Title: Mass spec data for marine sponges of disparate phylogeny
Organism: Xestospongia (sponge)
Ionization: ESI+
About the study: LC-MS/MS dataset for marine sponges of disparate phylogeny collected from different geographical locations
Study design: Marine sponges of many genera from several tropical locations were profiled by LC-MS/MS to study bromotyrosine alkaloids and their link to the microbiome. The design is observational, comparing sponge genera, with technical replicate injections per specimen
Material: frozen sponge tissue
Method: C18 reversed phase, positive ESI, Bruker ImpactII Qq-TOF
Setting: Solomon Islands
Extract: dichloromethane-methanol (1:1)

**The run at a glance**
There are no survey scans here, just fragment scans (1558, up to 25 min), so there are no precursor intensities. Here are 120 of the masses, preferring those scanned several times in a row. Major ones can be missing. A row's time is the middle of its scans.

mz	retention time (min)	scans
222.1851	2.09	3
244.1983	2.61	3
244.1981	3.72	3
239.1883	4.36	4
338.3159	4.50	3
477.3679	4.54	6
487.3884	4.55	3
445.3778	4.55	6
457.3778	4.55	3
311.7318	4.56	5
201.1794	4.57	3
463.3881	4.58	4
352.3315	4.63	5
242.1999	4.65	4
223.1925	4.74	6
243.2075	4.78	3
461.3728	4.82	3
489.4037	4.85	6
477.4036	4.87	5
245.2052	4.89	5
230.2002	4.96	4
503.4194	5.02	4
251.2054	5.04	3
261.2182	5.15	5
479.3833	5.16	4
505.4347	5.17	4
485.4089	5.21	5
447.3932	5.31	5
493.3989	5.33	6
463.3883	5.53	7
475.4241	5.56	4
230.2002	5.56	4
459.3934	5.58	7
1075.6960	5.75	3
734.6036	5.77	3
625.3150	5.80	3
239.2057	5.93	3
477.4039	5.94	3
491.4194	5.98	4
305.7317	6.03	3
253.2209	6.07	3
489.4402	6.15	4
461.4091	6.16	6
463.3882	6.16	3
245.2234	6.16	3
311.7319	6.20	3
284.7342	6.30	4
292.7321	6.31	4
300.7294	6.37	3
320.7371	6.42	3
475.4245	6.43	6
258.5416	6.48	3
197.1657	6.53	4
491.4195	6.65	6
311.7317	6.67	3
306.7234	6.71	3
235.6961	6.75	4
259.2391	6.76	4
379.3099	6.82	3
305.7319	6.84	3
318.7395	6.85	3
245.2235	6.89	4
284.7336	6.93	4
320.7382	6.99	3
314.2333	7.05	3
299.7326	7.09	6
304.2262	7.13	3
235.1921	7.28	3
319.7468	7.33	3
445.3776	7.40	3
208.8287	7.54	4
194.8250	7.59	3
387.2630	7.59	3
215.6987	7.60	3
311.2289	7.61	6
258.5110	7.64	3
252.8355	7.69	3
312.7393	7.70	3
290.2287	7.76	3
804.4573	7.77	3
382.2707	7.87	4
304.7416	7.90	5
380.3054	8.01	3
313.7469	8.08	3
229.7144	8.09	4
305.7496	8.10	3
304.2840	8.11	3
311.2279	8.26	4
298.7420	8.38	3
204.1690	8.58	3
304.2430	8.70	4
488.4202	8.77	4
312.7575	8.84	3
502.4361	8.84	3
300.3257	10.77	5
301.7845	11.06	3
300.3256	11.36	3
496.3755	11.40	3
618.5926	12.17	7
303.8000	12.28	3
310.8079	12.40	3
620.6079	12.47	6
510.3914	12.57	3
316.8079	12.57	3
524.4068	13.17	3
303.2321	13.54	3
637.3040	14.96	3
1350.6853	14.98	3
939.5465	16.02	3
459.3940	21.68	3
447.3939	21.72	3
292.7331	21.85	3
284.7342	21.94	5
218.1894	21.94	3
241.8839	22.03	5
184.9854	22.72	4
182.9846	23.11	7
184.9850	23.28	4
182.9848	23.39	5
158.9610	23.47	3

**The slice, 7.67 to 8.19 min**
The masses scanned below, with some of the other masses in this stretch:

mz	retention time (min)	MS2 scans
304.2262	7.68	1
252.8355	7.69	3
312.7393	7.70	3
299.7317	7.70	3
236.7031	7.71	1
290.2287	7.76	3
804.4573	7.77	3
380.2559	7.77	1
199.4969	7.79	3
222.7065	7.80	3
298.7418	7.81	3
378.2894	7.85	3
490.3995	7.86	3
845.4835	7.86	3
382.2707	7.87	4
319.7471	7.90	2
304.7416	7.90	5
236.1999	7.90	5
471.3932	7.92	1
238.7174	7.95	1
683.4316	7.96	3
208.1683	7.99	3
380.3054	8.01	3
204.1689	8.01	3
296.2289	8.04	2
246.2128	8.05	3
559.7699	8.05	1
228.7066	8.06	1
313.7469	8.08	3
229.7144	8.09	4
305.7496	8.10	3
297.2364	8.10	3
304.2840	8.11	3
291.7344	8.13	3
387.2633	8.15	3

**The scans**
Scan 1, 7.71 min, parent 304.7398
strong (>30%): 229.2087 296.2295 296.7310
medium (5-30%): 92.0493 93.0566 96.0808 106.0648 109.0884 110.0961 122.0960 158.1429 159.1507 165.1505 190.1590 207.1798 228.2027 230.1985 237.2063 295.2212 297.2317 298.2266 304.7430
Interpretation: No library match. No confident formula. Fragments with one fitting formula: 96.0808 C6H10N+, 92.0493 C6H6N+.

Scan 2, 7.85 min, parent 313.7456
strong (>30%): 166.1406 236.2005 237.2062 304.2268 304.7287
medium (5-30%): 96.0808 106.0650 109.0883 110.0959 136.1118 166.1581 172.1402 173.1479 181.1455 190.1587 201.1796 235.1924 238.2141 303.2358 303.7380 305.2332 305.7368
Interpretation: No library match. No confident formula. Fragments with one fitting formula: 110.0959 C7H12N+, 106.0650 C7H8N+, 96.0808 C6H10N+.

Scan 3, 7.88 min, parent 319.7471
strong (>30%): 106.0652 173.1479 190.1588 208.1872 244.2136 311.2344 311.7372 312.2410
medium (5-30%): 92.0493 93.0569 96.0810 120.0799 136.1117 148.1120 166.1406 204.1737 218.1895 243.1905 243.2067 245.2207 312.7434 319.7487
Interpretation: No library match. No confident formula. Fragments with one fitting formula: 106.0652 C7H8N+, 96.0810 C6H10N+, 92.0493 C6H6N+.

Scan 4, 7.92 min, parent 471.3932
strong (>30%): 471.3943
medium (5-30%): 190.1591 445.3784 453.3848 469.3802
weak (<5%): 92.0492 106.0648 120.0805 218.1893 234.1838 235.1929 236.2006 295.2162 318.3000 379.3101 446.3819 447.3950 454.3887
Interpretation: Ion formula probably C30H51N2O2+.
Annotated peaks:
- m/z 471.3943 C30H51N2O2+ (precursor)
- m/z 453.3848 C30H49N2O+
- m/z 445.3784 C28H49N2O2+
- m/z 236.2006 C15H26NO+
- m/z 234.1838 C15H24NO+
- m/z 218.1893 C15H24N+
- m/z 106.0648 C7H8N+
- m/z 92.0492 C6H6N+

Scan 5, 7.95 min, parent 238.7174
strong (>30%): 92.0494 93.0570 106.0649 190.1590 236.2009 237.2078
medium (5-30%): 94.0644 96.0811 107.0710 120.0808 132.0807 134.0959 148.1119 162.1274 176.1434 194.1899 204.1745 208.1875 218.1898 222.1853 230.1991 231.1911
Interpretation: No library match. No confident formula.

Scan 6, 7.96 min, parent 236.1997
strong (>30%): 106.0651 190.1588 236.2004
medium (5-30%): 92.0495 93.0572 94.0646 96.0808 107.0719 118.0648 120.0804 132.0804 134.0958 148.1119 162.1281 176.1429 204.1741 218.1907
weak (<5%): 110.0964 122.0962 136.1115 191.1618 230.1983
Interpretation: The ion is C15H26NO+. Class: Pyridines and derivatives.
Annotated peaks:
- m/z 236.2004 C15H26NO+ (precursor)
- m/z 218.1907 C15H24N+
- m/z 204.1741 C14H22N+
- m/z 176.1429 C12H18N+
- m/z 162.1281 C11H16N+
- m/z 148.1119 C10H14N+
- m/z 136.1115 C9H14N+
- m/z 134.0958 C9H12N+
- m/z 122.0962 C8H12N+
- m/z 118.0648 C8H8N+
- m/z 110.0964 C7H12N+
- m/z 106.0651 C7H8N+
- m/z 96.0808 C6H10N+
- m/z 94.0646 C6H8N+
- m/z 92.0495 C6H6N+

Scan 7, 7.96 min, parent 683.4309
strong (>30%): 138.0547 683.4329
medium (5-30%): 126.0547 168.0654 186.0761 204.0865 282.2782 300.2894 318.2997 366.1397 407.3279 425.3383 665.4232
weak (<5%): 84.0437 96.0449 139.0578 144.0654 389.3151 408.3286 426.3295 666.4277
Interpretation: Ion C32H63N2O13+, likely [M+H]+ of C32H62N2O13; structure open.
Annotated peaks:
- m/z 683.4329 C32H63N2O13+ (precursor)
- m/z 665.4232 C32H61N2O12+
- m/z 366.1397 C14H24NO10+
- m/z 318.2997 C18H40NO3+
- m/z 300.2894 C18H38NO2+
- m/z 282.2782 C18H36NO+
- m/z 204.0865 C8H14NO5+
- m/z 186.0761 C8H12NO4+
- m/z 168.0654 C8H10NO3+
- m/z 144.0654 C6H10NO3+
- m/z 138.0547 C7H8NO2+
- m/z 126.0547 C6H8NO2+
- m/z 96.0449 C5H6NO+
- m/z 84.0437 C4H6NO+

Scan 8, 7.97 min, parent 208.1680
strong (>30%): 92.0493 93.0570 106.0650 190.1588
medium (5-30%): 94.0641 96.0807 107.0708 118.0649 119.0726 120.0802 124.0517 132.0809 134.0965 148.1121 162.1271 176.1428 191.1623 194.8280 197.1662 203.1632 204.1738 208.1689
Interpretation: Ion C13H22NO+, likely [M+H]+ of C13H21NO; structure open.
Annotated peaks:
- m/z 208.1689 C13H22NO+ (precursor)
- m/z 176.1428 C12H18N+
- m/z 162.1271 C11H16N+
- m/z 148.1121 C10H14N+
- m/z 134.0965 C9H12N+
- m/z 106.0650 C7H8N+
- m/z 96.0807 C6H10N+
- m/z 94.0641 C6H8N+
- m/z 92.0493 C6H6N+

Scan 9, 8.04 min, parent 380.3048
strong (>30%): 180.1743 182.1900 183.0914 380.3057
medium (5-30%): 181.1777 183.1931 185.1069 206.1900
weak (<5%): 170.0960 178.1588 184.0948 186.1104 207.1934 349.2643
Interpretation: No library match. Ranked ion formulas (unconfirmed): C25H38N3+, score 0.44.

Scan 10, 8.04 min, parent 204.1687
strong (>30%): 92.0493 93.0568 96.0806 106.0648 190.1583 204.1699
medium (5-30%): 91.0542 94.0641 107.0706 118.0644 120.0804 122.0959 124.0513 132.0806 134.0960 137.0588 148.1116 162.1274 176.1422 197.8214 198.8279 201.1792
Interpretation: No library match. No confident formula.

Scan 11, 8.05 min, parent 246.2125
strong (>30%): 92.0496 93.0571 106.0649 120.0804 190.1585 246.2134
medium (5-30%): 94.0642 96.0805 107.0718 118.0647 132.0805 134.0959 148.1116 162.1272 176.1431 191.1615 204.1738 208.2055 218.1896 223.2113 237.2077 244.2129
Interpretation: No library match. No confident formula.

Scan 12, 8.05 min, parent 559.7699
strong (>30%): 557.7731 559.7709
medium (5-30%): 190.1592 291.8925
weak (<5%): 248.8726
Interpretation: Likely inorganic or metal-containing ion.

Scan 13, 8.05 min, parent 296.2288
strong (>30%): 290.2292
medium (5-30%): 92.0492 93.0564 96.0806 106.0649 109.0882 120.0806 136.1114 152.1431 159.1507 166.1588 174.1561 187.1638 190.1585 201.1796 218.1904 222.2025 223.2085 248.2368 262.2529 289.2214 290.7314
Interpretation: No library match. No confident formula. Fragments with one fitting formula: 96.0806 C6H10N+, 92.0492 C6H6N+.

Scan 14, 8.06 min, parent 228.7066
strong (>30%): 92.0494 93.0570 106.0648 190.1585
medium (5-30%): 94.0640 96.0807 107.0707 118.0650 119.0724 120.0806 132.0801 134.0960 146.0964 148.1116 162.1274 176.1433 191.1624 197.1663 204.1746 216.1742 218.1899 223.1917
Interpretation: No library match. No confident formula.

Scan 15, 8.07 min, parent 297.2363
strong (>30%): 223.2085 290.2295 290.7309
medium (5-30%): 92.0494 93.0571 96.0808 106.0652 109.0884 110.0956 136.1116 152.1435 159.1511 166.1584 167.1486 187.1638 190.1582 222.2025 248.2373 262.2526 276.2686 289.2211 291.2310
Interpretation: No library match. No confident formula. Fragments with one fitting formula: 152.1435 C10H18N+, 136.1116 C9H14N+, 96.0808 C6H10N+, 92.0494 C6H6N+.

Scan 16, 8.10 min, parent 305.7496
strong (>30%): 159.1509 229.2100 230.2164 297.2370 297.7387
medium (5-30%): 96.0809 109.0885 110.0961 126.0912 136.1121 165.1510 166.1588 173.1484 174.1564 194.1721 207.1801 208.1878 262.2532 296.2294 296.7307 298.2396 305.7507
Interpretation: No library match. No confident formula. Fragments with one fitting formula: 96.0809 C6H10N+.

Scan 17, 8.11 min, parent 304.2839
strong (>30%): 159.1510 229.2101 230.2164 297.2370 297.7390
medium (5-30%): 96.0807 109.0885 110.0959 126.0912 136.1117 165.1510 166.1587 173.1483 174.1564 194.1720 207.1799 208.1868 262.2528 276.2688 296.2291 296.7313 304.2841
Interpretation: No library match. No confident formula. Fragments with one fitting formula: 96.0807 C6H10N+.

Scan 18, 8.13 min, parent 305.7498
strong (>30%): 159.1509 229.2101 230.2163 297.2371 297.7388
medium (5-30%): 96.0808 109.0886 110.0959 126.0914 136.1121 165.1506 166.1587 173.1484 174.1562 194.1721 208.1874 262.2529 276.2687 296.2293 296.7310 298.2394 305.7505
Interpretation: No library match. No confident formula. Fragments with one fitting formula: 96.0808 C6H10N+.

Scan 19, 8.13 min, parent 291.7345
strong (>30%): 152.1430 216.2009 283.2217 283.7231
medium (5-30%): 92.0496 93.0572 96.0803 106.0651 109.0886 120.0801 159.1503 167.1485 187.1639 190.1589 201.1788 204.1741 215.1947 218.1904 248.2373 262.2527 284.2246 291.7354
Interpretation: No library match. No confident formula.

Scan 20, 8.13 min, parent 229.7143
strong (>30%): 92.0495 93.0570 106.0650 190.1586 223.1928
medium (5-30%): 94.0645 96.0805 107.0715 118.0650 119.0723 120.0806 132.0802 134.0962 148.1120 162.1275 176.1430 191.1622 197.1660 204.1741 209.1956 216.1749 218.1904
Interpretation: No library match. No confident formula.

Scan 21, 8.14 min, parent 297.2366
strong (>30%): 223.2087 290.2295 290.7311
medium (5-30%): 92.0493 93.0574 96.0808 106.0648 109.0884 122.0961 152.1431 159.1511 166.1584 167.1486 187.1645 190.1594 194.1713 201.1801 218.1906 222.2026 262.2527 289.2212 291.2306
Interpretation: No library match. No confident formula. Fragments with one fitting formula: 152.1431 C10H18N+, 122.0961 C8H12N+, 96.0808 C6H10N+, 92.0493 C6H6N+.

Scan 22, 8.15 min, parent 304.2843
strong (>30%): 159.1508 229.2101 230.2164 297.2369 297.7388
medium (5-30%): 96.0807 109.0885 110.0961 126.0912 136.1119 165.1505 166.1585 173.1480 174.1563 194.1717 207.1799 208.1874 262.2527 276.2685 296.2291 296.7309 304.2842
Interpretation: Ion formula probably C17H38NO3+. A better scan would help confirm this. Much of the strong signal is not assigned to this ion.

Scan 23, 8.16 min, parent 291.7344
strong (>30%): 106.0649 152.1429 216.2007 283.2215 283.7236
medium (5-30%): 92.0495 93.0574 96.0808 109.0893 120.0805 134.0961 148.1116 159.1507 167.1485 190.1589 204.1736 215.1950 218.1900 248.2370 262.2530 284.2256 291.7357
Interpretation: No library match. No confident formula.

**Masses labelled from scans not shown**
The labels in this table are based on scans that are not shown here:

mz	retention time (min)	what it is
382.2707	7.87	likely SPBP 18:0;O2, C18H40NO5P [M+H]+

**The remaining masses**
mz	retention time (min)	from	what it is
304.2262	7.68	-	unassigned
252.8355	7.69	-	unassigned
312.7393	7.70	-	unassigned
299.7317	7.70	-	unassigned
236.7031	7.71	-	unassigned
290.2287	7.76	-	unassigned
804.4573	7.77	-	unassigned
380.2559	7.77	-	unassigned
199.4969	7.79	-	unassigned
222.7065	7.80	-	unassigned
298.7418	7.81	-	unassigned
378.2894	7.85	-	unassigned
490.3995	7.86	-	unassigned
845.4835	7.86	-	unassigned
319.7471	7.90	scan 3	unassigned
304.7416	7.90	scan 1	unassigned
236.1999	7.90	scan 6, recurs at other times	C15H26NO+ (perhaps background, or a peak's tail)
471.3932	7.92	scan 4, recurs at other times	tentatively C30H51N2O2+ (perhaps background, or a peak's tail)
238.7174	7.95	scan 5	unassigned
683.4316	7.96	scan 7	probably C32H62N2O13 [M+H]+
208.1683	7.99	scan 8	probably C13H21NO [M+H]+
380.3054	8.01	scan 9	unassigned
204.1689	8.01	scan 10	unassigned
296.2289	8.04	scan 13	unassigned
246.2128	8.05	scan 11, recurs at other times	unassigned (perhaps background, or a peak's tail)
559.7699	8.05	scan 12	probably an inorganic or metal-containing ion
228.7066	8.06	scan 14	unassigned
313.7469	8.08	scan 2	unassigned
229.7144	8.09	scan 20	unassigned
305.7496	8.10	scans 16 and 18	unassigned
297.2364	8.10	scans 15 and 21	unassigned
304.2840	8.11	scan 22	tentatively C17H38NO3+ (the spectrum may be mixed)
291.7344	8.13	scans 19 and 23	unassigned
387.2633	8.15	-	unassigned